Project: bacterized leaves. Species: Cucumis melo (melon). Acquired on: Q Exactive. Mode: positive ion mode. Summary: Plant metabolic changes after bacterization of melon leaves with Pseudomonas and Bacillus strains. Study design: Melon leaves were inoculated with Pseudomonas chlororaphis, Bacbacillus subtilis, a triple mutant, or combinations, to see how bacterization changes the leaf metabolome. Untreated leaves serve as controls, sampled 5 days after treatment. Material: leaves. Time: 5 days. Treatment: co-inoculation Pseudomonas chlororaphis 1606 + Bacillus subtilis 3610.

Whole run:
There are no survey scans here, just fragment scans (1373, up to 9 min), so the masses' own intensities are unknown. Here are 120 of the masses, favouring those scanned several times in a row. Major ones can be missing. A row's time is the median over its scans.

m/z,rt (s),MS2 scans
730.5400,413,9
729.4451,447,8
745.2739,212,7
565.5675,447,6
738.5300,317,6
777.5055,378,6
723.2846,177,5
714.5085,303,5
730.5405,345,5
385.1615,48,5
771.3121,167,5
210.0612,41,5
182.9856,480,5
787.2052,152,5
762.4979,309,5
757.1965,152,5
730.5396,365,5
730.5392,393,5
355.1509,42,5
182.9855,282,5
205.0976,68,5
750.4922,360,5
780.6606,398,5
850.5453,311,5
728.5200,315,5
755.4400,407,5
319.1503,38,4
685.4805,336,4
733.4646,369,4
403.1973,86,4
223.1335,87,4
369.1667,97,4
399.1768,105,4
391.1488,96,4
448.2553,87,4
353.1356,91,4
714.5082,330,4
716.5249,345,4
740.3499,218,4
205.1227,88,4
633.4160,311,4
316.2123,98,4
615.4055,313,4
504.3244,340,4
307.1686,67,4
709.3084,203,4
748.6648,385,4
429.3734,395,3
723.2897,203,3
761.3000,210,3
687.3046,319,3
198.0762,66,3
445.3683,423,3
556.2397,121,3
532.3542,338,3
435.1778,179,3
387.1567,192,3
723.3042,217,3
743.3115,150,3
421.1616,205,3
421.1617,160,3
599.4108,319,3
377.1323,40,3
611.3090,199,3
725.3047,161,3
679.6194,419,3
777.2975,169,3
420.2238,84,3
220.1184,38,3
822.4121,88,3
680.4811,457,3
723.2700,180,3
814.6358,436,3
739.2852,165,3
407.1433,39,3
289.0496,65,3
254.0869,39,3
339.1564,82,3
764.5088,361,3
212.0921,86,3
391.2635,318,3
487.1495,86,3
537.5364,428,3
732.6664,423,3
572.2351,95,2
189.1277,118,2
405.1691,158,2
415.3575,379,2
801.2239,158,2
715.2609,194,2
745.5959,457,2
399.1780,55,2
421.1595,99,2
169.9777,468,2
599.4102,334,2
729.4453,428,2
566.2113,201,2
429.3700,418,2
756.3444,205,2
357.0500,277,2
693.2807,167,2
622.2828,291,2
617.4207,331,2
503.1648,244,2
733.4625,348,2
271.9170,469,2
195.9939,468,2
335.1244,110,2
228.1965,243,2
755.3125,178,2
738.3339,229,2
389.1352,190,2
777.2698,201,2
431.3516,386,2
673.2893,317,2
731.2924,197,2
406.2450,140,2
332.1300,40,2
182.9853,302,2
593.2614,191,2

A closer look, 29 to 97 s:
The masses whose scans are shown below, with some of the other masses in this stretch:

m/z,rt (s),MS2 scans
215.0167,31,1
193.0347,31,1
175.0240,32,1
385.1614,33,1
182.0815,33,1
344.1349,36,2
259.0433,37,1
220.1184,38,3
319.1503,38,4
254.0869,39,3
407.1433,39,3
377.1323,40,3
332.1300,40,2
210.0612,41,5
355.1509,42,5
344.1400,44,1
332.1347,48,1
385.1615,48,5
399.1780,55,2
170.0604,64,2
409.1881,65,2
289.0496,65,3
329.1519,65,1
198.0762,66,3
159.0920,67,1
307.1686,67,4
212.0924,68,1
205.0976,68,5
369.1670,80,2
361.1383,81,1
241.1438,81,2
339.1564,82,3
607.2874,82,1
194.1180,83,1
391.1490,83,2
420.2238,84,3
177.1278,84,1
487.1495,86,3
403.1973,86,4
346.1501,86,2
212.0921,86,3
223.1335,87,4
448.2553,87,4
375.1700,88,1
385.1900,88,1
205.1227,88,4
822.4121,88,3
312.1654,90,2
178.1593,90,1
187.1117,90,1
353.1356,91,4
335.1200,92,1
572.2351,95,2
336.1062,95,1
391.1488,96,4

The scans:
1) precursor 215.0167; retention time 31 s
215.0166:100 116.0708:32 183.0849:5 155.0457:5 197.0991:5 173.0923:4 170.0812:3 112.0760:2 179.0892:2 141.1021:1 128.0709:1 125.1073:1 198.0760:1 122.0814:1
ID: Likely inorganic or metal-containing ion. A better scan would help confirm this.

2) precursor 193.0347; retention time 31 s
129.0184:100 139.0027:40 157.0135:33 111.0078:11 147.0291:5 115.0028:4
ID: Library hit: Citric acid; C6H8O7; [M+H]+; O=C(O)CC(O)(CC(=O)O)C(=O)O.
Assigned peaks:
  111.0078 C5H3O3+
  115.0028 C4H3O4+ (loss of C2H6O3)
  129.0184 C5H5O4+ (loss of CH2O2 + H2O)
  147.0291 C5H7O5+ (loss of CH2O2)
  157.0135 C6H5O5+ (loss of 2 H2O)

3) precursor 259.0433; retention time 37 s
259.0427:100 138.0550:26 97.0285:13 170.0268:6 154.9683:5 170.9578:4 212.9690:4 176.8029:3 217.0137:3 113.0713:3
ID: The ion is C8H12NaO8+. This ion alone may not settle the call.

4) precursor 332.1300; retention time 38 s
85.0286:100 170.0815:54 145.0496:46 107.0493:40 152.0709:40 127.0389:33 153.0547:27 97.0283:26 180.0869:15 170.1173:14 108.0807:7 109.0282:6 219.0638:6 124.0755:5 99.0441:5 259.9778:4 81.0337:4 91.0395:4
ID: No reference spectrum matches. Formula: undetermined. By mass alone: 170.0815 C8H12NO3+, 153.0547 C8H9O3+, 152.0709 C8H10NO2+, 108.0807 C7H10N+, 107.0493 C7H7O+, 85.0286 C4H5O2+.

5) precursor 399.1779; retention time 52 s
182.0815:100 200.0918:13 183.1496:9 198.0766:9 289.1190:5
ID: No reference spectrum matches. Candidate ion formulas, none certain: C18H27N2O8+, score 0.13.

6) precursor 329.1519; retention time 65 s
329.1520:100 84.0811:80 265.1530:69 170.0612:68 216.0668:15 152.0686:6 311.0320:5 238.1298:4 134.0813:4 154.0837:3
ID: Ion formula probably C13H26N2NaO4S+.
Assigned peaks:
  84.0811 C5H10N+
  134.0813 C5H12NO3+
  152.0686 C6H11NNaO2+
  154.0837 C6H13NNaO2+
  216.0668 C7H15NNaO3S+
  265.1530 C12H22N2NaO3+ (loss of CH4OS)
  329.1520 C13H26N2NaO4S+ precursor

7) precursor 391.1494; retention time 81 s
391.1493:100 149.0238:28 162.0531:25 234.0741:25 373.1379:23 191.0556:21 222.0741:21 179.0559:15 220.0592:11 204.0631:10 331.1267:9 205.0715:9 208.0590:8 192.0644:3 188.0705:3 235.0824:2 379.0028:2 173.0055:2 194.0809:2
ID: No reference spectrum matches. Formula: undetermined. Losses from the precursor: H2O to 373.1379.

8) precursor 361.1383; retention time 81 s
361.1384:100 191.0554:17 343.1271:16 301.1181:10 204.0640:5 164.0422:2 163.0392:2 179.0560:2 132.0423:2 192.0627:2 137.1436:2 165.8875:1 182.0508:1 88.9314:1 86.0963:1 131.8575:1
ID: Ion C16H22N2NaO6+, likely [M+Na]+ of C16H22N2O6; structure open. This ion alone may not settle the call.
Assigned peaks:
  86.0963 C5H12N+
  132.0423 C6H7NNaO+
  163.0392 C9H7O3+
  179.0560 C6H11O6+
  191.0554 C7H11O6+
  192.0627 C8H11NNaO3+
  204.0640 C9H11NNaO3+
  301.1181 C16H17N2O4+
  343.1271 C16H20N2NaO5+ (loss of H2O)
  361.1384 C16H22N2NaO6+ precursor

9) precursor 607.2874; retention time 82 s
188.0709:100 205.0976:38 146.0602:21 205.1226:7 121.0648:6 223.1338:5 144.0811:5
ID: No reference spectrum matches. Candidate ion formulas, none certain: C30H43N2O11+, score 0.29. By mass alone: 121.0648 C8H9O+.

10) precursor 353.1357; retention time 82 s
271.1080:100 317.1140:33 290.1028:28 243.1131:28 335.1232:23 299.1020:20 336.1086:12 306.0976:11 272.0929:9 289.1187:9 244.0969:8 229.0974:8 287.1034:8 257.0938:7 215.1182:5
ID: Ion C16H21N2O7+, likely [M+H]+ of C16H20N2O7; structure open.
Assigned peaks:
  215.1182 C13H15N2O+
  229.0974 C13H13N2O2+
  243.1131 C14H15N2O2+
  244.0969 C14H14NO3+
  271.1080 C15H15N2O3+
  272.0929 C15H14NO4+
  287.1034 C15H15N2O4+
  289.1187 C15H17N2O4+ (loss of CH2O2 + H2O)
  290.1028 C15H16NO5+ (loss of CH5NO2)
  299.1020 C16H15N2O4+ (loss of 3 H2O)
  306.0976 C15H16NO6+ (loss of CH5NO)
  317.1140 C16H17N2O5+ (loss of 2 H2O)
  335.1232 C16H19N2O6+ (loss of H2O)
  336.1086 C16H18NO7+ (loss of NH3)

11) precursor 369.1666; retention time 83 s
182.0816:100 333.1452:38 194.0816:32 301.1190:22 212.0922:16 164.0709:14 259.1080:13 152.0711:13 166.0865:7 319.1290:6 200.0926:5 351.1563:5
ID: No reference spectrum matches. Candidate ion formulas, none certain: C17H25N2O7+, score 0.84. The first would be C17H24N2O7 as [M+H]+. Assuming C17H25N2O7+: assigned ions: 351.1563 C17H23N2O6+, 333.1452 C17H21N2O5+, 319.1290 C16H19N2O5+, 301.1190 C16H17N2O4+, 259.1080 C14H15N2O3+, 212.0922 C10H14NO4+, 200.0926 C9H14NO4+, 194.0816 C10H12NO3+, 182.0816 C9H12NO3+, 166.0865 C9H12NO2+, 164.0709 C9H10NO2+, 152.0711 C8H10NO2+. Losses from the precursor: 2 H2O to 333.1452.

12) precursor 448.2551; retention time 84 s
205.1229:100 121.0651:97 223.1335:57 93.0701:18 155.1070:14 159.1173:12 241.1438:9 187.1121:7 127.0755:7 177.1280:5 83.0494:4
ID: Ion formula probably C21H38NO9+.
Assigned peaks:
  83.0494 C5H7O+
  93.0701 C7H9+
  121.0651 C8H9O+
  127.0755 C7H11O2+
  155.1070 C9H15O2+
  159.1173 C12H15+
  177.1280 C12H17O+
  187.1121 C13H15O+
  205.1229 C13H17O2+
  223.1335 C13H19O3+
  241.1438 C13H21O4+

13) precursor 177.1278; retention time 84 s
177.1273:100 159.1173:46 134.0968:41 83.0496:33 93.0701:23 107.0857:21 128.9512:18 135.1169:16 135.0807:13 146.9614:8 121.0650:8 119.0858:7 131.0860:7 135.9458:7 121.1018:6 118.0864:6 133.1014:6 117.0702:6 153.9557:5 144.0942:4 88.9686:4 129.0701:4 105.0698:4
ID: Ion C12H17O+, likely [M+H]+ of C12H16O; structure open.
Assigned peaks:
  83.0496 C5H7O+ (loss of C7H10)
  93.0701 C7H9+ (loss of C5H8O)
  105.0698 C8H9+ (loss of C4H8O)
  107.0857 C8H11+ (loss of C4H6O)
  117.0702 C9H9+ (loss of C3H8O)
  119.0858 C9H11+ (loss of C3H6O)
  121.0650 C8H9O+ (loss of C4H8)
  121.1018 C9H13+ (loss of C3H4O)
  129.0701 C10H9+
  131.0860 C10H11+ (loss of C2H6O)
  133.1014 C10H13+ (loss of C2H4O)
  135.0807 C9H11O+ (loss of C3H6)
  135.1169 C10H15+ (loss of C2H2O)
  159.1173 C12H15+ (loss of H2O)
  177.1273 C12H17O+ precursor

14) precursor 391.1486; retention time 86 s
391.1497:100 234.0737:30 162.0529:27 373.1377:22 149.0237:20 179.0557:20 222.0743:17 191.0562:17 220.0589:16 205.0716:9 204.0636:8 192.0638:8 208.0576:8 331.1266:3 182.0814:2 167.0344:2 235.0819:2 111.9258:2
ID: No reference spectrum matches. Formula: undetermined. Losses from the precursor: H2O to 373.1377.

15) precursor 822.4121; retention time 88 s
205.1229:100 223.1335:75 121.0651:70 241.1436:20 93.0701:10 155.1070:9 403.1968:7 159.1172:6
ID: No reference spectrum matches. Formula: undetermined. By mass alone: 159.1172 C12H15+, 155.1070 C9H15O2+, 121.0651 C8H9O+, 93.0701 C7H9+.

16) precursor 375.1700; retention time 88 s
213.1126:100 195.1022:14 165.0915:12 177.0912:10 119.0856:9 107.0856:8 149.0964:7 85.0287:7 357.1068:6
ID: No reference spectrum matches. Formula: undetermined. By mass alone: 149.0964 C10H13O+, 119.0856 C9H11+, 107.0856 C8H11+, 85.0287 C4H5O2+.

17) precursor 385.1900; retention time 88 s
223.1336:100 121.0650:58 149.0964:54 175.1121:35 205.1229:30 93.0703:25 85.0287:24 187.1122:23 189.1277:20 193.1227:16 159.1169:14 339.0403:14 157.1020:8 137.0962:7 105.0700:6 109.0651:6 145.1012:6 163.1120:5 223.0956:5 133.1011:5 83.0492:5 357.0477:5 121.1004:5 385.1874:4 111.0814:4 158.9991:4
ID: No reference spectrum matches. Candidate ion formulas, none certain: C16H33O8S+, score 0.10. By mass alone: 163.1120 C11H15O+, 159.1169 C12H15+, 157.1020 C12H13+, 149.0964 C10H13O+, 145.1012 C11H13+, 137.0962 C9H13O+, 121.0650 C8H9O+, 109.0651 C7H9O+, 105.0700 C8H9+, 93.0703 C7H9+, 85.0287 C4H5O2+.

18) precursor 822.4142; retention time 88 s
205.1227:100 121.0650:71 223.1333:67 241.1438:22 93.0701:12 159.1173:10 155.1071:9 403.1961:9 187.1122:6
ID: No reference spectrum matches. Formula: undetermined. By mass alone: 159.1173 C12H15+, 155.1071 C9H15O2+, 121.0650 C8H9O+, 93.0701 C7H9+.

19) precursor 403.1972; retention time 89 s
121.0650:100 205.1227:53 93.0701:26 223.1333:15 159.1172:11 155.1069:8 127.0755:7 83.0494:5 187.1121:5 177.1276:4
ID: Ion C19H31O9+, likely [M+H]+ of C19H30O9; structure open.
Assigned peaks:
  83.0494 C5H7O+
  93.0701 C7H9+
  121.0650 C8H9O+
  127.0755 C7H11O2+
  155.1069 C9H15O2+
  159.1172 C12H15+
  177.1276 C12H17O+
  187.1121 C13H15O+
  205.1227 C13H17O2+
  223.1333 C13H19O3+

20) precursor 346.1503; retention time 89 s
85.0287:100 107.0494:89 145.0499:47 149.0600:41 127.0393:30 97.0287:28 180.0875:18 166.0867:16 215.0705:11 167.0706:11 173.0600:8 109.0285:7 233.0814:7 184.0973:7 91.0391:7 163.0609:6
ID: Tentatively O=C(O)CCc1ccc(OC2OC(CO)C(O)C(O)C2O)cc1 or a related isomer (C15H20O8, [M+NH4]+).
Assigned peaks:
  85.0287 C4H5O2+
  91.0391 C3H7O3+
  97.0287 C5H5O2+
  107.0494 C7H7O+
  109.0285 C6H5O2+
  127.0393 C6H7O3+
  145.0499 C6H9O4+
  149.0600 C9H9O2+
  163.0609 C6H11O5+
  166.0867 C9H12NO2+
  167.0706 C9H11O3+
  173.0600 C11H9O2+
  180.0875 C6H14NO5+
  184.0973 C9H14NO3+
  215.0705 C13H11O3+
  233.0814 C13H13O4+

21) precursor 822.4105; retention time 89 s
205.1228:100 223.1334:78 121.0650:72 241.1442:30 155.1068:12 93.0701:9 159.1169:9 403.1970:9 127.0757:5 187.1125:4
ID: Appears at about the same time as scan 19, and the two masses fit one molecule, C19H30O9, as [M+H]+ there and [2M+NH4]+ here. Going by this scan only: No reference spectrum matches. Formula: undetermined. By mass alone: 159.1169 C12H15+, 155.1068 C9H15O2+, 121.0650 C8H9O+, 93.0701 C7H9+.

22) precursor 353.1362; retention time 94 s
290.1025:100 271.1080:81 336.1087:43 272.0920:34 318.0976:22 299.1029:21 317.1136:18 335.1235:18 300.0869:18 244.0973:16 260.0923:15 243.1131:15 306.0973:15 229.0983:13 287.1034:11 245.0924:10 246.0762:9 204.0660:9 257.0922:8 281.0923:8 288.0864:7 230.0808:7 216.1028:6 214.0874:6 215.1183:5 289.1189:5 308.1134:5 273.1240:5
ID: Ion C16H21N2O7+, likely [M+H]+ of C16H20N2O7; structure open.
Assigned peaks:
  204.0660 C11H10NO3+
  214.0874 C13H12NO2+
  215.1183 C13H15N2O+
  216.1028 C13H14NO2+
  229.0983 C13H13N2O2+
  230.0808 C13H12NO3+
  243.1131 C14H15N2O2+
  244.0973 C14H14NO3+
  245.0924 C13H13N2O3+
  246.0762 C13H12NO4+
  257.0922 C14H13N2O3+
  260.0923 C14H14NO4+ (loss of C2H7NO3)
  271.1080 C15H15N2O3+
  272.0920 C15H14NO4+
  273.1240 C15H17N2O3+ (loss of CH4O4)
  281.0923 C16H13N2O3+
  287.1034 C15H15N2O4+
  288.0864 C15H14NO5+
  289.1189 C15H17N2O4+ (loss of CH2O2 + H2O)
  290.1025 C15H16NO5+ (loss of CH5NO2)
  299.1029 C16H15N2O4+ (loss of 3 H2O)
  300.0869 C16H14NO5+ (loss of 2 H2O + NH3)
  306.0973 C15H16NO6+ (loss of CH5NO)
  308.1134 C15H18NO6+ (loss of CH3NO)
  317.1136 C16H17N2O5+ (loss of 2 H2O)
  318.0976 C16H16NO6+ (loss of H2O + NH3)
  335.1235 C16H19N2O6+ (loss of H2O)
  336.1087 C16H18NO7+ (loss of NH3)

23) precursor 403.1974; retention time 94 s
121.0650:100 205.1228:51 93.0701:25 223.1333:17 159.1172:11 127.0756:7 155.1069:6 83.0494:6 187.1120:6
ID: Ion C19H31O9+, likely [M+H]+ of C19H30O9; structure open.
Assigned peaks:
  83.0494 C5H7O+
  93.0701 C7H9+
  121.0650 C8H9O+
  127.0756 C7H11O2+
  155.1069 C9H15O2+
  159.1172 C12H15+
  187.1120 C13H15O+
  205.1228 C13H17O2+
  223.1333 C13H19O3+

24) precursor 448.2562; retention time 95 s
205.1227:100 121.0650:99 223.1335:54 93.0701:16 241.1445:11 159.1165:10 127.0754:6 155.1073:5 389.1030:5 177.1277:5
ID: Ion formula probably C21H38NO9+.
Assigned peaks:
  93.0701 C7H9+
  121.0650 C8H9O+
  127.0754 C7H11O2+
  155.1073 C9H15O2+
  159.1165 C12H15+
  177.1277 C12H17O+
  205.1227 C13H17O2+
  223.1335 C13H19O3+
  241.1445 C13H21O4+

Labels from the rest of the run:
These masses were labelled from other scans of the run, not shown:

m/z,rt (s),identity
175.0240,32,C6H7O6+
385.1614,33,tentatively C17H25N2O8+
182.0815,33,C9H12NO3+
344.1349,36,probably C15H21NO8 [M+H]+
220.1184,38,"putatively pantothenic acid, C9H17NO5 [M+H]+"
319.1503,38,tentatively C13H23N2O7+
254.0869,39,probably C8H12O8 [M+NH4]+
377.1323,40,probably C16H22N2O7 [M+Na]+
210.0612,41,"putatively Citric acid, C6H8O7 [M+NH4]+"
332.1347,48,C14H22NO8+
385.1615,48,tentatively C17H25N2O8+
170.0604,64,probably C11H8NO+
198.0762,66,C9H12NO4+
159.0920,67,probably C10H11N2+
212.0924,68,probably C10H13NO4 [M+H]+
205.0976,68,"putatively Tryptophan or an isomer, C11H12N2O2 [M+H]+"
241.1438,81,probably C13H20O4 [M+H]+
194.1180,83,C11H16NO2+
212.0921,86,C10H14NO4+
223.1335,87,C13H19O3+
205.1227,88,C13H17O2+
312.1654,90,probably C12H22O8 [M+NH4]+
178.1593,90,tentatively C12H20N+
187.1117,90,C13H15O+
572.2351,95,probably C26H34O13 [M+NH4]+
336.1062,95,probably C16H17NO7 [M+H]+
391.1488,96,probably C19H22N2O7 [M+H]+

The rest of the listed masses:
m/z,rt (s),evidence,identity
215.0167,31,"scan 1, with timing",probably [M+Na]+ of the molecule that gives 193.0347 (putatively Citric acid)
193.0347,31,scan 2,"putatively Citric acid, C6H8O7 [M+H]+"
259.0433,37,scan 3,probably C8H12NaO8+
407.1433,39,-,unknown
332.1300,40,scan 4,unknown
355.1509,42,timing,probably [M+H]+ of the molecule that gives 377.1323 (C16H22N2O7)
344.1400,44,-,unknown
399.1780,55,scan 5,unknown
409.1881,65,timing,probably [2M+H]+ of the molecule that gives 205.0976 (putatively Tryptophan or an isomer)
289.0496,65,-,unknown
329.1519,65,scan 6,tentatively C13H26N2NaO4S+
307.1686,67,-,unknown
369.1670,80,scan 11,unknown
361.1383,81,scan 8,probably C16H22N2O6 [M+Na]+
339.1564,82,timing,probably [M+H]+ of the molecule that gives 361.1383 (C16H22N2O6)
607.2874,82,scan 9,unknown
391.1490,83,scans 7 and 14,unknown
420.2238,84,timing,probably [M+NH4]+ of the molecule that gives 403.1973 (C19H30O9)
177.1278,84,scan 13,probably C12H16O [M+H]+
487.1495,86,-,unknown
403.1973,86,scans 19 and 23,probably C19H30O9 [M+H]+
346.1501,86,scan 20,"tentatively O=C(O)CCc1ccc(OC2OC(CO)C(O)C(O)C2O)cc1 or an isomer, C15H20O8 [M+NH4]+"
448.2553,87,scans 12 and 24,tentatively C21H38NO9+
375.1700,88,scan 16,unknown
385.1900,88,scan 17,unknown
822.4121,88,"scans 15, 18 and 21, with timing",probably [2M+NH4]+ of the molecule that gives 403.1973 (C19H30O9)
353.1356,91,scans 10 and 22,probably C16H20N2O7 [M+H]+
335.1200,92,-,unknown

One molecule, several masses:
- At 31 s, 2 masses probably come from one molecule, putatively Citric acid (C6H8O7): 193.0347 [M+H]+ and 215.0167 [M+Na]+.
- At 40 s, 2 masses probably come from one molecule, C16H22N2O7: 377.1323 [M+Na]+ and 355.1509 [M+H]+.
- At 68 s, 2 masses probably come from one molecule, putatively Tryptophan or an isomer (C11H12N2O2): 205.0976 [M+H]+ and 409.1881 [2M+H]+.
- At 81 s, 2 masses probably come from one molecule, C16H22N2O6: 361.1383 [M+Na]+ and 339.1564 [M+H]+.
- At 86 s, 3 masses probably come from one molecule, C19H30O9: 403.1973 [M+H]+, 420.2238 [M+NH4]+ and 822.4121 [2M+NH4]+.